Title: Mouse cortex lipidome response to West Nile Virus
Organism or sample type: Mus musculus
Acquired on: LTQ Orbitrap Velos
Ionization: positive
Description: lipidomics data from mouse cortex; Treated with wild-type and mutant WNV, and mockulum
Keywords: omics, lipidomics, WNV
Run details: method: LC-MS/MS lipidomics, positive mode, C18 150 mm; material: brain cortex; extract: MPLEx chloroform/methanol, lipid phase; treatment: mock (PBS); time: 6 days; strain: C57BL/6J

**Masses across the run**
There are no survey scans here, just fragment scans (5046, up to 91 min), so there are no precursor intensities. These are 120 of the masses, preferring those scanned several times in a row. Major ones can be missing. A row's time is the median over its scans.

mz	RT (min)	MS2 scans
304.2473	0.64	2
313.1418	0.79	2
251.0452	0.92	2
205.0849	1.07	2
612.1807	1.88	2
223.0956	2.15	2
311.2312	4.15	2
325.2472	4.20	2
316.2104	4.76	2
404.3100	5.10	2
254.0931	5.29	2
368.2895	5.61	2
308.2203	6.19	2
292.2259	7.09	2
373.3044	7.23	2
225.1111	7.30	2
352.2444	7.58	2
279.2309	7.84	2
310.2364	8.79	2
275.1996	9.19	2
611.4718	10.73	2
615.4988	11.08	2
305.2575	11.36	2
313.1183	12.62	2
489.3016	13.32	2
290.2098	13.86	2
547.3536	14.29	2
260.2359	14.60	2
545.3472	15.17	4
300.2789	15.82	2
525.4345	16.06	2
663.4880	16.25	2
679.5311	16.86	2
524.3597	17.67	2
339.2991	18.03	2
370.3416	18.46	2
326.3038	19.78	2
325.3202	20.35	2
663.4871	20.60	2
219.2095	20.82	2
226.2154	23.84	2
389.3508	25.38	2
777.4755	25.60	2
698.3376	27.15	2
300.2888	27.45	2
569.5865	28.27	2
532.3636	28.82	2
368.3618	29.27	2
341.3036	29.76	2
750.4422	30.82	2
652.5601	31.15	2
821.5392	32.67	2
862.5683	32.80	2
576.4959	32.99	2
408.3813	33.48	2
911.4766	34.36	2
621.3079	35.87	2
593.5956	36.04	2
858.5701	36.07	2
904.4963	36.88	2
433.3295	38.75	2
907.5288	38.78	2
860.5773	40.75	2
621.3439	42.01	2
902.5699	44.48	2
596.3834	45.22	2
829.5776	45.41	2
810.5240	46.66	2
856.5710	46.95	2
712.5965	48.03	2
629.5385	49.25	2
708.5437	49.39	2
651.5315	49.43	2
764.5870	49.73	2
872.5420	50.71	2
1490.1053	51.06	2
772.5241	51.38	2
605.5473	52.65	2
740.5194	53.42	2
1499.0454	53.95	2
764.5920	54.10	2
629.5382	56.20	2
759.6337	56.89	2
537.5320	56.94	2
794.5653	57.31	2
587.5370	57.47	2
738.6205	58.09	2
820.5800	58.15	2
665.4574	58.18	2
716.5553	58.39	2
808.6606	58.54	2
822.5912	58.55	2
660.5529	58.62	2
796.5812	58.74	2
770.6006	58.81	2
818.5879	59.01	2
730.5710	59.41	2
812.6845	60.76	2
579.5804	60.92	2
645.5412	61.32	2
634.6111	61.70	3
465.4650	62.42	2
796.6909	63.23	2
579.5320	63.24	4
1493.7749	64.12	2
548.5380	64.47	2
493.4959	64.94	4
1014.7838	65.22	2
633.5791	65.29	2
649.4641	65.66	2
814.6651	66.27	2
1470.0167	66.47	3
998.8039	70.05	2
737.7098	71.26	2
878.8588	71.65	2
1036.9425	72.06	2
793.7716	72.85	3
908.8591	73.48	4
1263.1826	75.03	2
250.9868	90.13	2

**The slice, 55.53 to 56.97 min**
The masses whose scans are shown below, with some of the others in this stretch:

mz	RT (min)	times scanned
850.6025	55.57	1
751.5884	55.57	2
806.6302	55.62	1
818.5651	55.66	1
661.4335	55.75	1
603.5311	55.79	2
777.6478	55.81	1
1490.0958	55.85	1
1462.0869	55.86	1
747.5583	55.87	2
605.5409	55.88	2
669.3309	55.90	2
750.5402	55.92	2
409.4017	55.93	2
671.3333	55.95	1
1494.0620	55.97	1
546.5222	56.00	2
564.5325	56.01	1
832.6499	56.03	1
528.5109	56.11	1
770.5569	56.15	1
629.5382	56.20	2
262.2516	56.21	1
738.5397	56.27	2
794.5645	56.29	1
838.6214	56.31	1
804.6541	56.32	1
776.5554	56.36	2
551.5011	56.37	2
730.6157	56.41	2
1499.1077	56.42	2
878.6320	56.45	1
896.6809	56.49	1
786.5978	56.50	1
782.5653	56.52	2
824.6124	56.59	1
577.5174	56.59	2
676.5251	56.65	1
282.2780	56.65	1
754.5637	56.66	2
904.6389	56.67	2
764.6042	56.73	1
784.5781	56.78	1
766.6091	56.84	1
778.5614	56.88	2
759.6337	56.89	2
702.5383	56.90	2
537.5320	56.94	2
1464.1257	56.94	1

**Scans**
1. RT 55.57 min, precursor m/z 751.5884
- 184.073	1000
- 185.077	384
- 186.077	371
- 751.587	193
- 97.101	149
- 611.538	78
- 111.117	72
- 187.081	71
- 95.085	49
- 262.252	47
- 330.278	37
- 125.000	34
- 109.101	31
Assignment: By mass alone: 111.117 C8H15+, 97.101 C7H13+.

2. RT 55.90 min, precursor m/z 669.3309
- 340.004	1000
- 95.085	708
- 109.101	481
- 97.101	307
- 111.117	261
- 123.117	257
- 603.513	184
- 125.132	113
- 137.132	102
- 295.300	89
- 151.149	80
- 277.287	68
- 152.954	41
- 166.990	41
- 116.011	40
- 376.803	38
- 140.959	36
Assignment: By mass alone: 123.117 C9H15+, 111.117 C8H15+, 109.101 C8H13+, 97.101 C7H13+, 95.085 C7H11+.

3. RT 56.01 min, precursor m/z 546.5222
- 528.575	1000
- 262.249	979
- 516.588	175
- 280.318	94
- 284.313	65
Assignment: Composition C36H68NO2+; not identified further. A better scan would help confirm this. Much of the strong signal is not assigned to this ion.

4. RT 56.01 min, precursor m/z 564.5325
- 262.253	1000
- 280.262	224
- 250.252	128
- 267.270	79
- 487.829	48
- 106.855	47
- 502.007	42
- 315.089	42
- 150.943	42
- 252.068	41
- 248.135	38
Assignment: Assigned ions: 280.262 C18H34NO+, 262.253 C18H32N+, 250.252 C17H32N+. Tentatively the lipid Cer 36:2;O2 (C36H69NO3, [M+H]+). Confidence 0.63.

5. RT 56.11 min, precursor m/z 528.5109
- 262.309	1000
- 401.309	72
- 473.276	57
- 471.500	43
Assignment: Ion formula probably C36H66NO+. Another ion of the same compound would help confirm this.

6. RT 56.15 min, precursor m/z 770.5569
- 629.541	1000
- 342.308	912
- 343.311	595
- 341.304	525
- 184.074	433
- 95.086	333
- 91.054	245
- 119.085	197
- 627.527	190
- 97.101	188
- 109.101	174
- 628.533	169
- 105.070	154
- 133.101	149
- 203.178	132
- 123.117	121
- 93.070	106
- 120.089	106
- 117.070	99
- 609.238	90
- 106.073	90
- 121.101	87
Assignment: Losses from the precursor: C2H8NO4P to 629.541. By mass alone: 119.085 C9H11+, 109.101 C8H13+, 97.101 C7H13+, 95.086 C7H11+, 91.054 C7H7+.

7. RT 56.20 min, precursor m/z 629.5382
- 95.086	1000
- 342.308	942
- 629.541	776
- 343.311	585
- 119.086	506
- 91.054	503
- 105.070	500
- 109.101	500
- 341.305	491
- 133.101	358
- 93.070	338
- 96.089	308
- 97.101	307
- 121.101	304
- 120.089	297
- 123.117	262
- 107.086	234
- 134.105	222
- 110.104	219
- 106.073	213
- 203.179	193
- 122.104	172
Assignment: By mass alone: 119.086 C9H11+, 109.101 C8H13+, 105.070 C8H9+, 95.086 C7H11+, 91.054 C7H7+.

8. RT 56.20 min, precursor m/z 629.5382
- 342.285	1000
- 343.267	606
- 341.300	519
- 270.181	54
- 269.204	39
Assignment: Ion formula probably C41H71O4+. What was isolated is the M+2 isotope of that ion.

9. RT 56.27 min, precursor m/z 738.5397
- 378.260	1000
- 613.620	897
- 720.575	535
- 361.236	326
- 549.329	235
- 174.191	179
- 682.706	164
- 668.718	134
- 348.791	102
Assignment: Ion formula probably C42H77NO7P+.

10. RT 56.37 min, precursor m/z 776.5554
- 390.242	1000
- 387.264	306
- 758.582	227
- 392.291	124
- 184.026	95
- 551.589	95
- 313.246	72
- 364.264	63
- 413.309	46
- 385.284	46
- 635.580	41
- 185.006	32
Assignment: Assigned ions: 392.291 C20H43NO4P+, 387.264 C21H40O4P+, 364.264 C25H34NO+. Probably PE 40:5, C45H80NO8P, as [M+H-H2O]+. Confidence 0.71.

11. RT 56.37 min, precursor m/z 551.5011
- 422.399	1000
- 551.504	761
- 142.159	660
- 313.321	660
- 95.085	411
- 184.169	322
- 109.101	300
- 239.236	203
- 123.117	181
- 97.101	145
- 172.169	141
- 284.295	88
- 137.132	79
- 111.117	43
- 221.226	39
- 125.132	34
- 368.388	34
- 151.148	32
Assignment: Ion formula probably C35H67O4+. A better scan would help confirm this. Much of the strong signal is not assigned to this ion.

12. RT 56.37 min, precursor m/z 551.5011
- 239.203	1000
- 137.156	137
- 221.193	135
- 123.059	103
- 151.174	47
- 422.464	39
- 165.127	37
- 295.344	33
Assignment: Ion formula probably C35H67O4+. A better scan would help confirm this.

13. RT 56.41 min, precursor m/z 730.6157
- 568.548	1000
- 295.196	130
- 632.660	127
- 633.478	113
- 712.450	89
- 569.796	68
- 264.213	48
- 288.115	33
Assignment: Composition C42H84NO8+; not identified further. A better scan would help confirm this.

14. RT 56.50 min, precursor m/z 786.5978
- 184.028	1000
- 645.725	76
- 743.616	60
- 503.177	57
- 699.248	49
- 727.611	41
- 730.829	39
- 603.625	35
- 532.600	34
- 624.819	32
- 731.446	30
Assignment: Ion formula probably C44H85NO8P+. Confidence 0.78.

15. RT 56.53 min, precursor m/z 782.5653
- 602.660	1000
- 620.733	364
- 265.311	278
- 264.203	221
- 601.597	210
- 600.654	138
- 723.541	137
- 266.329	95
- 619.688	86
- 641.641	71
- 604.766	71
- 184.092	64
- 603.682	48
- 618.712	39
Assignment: Ion formula probably C44H81NO8P+. Much of the strong signal is not assigned to this ion.

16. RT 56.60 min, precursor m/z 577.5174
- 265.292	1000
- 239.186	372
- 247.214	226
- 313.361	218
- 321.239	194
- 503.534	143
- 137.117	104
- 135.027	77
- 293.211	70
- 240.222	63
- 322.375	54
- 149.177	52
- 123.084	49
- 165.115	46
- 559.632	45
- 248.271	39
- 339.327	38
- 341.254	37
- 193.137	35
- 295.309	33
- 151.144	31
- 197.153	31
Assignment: Composition C37H69O4+; not identified further. A better scan would help confirm this.

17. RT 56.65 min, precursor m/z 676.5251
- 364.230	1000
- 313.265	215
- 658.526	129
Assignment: Composition C37H75NO7P+; not identified further. A better scan would help confirm this. Confidence 0.93.

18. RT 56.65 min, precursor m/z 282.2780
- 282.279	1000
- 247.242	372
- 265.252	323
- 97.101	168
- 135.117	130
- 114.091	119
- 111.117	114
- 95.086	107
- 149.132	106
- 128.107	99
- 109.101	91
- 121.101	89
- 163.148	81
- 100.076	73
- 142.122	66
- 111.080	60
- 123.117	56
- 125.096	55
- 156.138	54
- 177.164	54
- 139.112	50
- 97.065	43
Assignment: Losses from the precursor: NH3 to 265.252, H2O + NH3 to 247.242. Fragment formulas: 265.252 C18H33O+, 247.242 C18H31+, 135.117 C10H15+, 114.091 C6H12NO+, 111.117 C8H15+, 97.101 C7H13+. Tentatively the lipid FA 18:1 amide (C18H35NO, [M+H]+). Confidence 0.53.

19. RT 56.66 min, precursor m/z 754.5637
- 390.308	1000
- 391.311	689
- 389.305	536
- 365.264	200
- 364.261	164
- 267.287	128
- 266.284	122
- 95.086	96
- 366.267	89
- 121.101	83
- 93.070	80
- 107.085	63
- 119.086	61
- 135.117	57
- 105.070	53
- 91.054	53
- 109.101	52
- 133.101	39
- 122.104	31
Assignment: By mass alone: 121.101 C9H13+, 119.086 C9H11+, 107.085 C8H11+, 95.086 C7H11+, 93.070 C7H9+.

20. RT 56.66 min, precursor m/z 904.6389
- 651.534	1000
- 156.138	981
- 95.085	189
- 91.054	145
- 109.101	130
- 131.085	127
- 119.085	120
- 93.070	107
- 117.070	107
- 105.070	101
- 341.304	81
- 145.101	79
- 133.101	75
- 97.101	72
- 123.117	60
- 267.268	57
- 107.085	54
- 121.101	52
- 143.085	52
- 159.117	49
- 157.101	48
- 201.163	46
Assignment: By mass alone: 156.138 C9H18NO+, 131.085 C10H11+, 109.101 C8H13+, 95.085 C7H11+, 91.054 C7H7+.

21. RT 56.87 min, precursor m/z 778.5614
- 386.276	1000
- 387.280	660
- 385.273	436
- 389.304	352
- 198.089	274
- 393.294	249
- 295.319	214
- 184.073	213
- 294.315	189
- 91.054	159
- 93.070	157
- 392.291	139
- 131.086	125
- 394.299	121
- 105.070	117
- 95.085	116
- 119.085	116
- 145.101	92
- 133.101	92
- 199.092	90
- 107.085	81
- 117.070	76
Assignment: By mass alone: 131.086 C10H11+, 105.070 C8H9+, 95.085 C7H11+, 93.070 C7H9+, 91.054 C7H7+.

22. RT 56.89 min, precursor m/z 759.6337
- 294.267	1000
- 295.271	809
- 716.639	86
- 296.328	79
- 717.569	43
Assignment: Ion C43H88N2O6P+, likely [M+H]+ of C43H87N2O6P; structure open. A better scan would help confirm this. Confidence 0.93.

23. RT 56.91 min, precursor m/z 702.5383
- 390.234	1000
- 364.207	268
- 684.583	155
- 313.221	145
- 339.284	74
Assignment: Ion formula probably C39H77NO7P+. A better scan would help confirm this. Much of the strong signal is not assigned to this ion.

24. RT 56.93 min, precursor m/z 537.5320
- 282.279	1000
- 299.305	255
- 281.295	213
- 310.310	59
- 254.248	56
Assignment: Peaks explained: 310.310 C20H40NO+, 299.305 C18H39N2O+, 282.279 C18H36NO+, 281.295 C18H37N2+. Tentatively N-[2-(hexadecanoylamino)ethyl]hexadecanamide, CCCCCCCCCCCCCCCC(=O)NCCNC(=O)CCCCCCCCCCCCCCC or a related isomer (C34H68N2O2, [M+H]+). Confidence 0.57. Likely class: Fatty Acyls.

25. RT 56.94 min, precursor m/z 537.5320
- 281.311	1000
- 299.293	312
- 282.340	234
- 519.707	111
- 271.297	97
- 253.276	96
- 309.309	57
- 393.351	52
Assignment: Composition C34H69N2O2+; not identified further. A better scan would help confirm this. Much of the strong signal is not assigned to this ion.

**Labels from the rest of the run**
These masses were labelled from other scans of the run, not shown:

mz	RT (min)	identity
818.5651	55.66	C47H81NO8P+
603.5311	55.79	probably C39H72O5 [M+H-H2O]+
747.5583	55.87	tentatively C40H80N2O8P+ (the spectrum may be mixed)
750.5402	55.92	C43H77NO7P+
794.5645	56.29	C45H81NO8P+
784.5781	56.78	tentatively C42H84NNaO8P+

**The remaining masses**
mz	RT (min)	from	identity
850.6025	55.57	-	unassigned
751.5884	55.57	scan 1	unassigned
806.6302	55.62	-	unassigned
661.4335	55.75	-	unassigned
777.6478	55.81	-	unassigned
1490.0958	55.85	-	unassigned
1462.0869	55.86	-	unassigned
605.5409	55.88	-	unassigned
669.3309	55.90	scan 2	unassigned
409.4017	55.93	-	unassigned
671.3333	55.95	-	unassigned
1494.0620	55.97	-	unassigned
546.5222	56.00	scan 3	probably C36H68NO2+ (the spectrum may be mixed)
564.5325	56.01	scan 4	tentatively Cer 36:2;O2, C36H69NO3 [M+H]+
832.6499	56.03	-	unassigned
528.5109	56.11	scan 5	tentatively C36H66NO+
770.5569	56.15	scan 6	unassigned
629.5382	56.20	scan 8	perhaps an isotope peak of C41H71O4+
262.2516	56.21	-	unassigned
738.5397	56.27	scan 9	tentatively C42H77NO7P+
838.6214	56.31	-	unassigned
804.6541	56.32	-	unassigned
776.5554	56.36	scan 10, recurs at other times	likely PE 40:5, C45H80NO8P [M+H-H2O]+ (perhaps background, or a peak's tail)
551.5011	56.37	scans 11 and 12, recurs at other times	tentatively C35H67O4+ (the spectrum may be mixed) (perhaps background, or a peak's tail)
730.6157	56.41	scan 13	probably C42H84NO8+
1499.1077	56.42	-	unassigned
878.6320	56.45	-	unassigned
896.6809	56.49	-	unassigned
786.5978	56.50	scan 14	tentatively C44H85NO8P+
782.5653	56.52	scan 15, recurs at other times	tentatively C44H81NO8P+ (the spectrum may be mixed) (perhaps background, or a peak's tail)
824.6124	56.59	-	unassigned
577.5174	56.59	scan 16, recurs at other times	probably C37H69O4+ (perhaps background, or a peak's tail)
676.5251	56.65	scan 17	probably C37H75NO7P+
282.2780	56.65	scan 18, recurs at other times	tentatively FA 18:1 amide, C18H35NO [M+H]+, usually a lab contaminant (perhaps background, or a peak's tail)
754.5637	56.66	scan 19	unassigned
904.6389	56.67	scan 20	unassigned
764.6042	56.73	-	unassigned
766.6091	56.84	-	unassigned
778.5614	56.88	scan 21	unassigned
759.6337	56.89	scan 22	probably C43H87N2O6P [M+H]+
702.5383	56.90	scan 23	tentatively C39H77NO7P+ (the spectrum may be mixed)
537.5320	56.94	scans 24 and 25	tentatively N-[2-(hexadecanoylamino)ethyl]hexadecanamide or an isomer, C34H68N2O2 [M+H]+, usually a lab contaminant
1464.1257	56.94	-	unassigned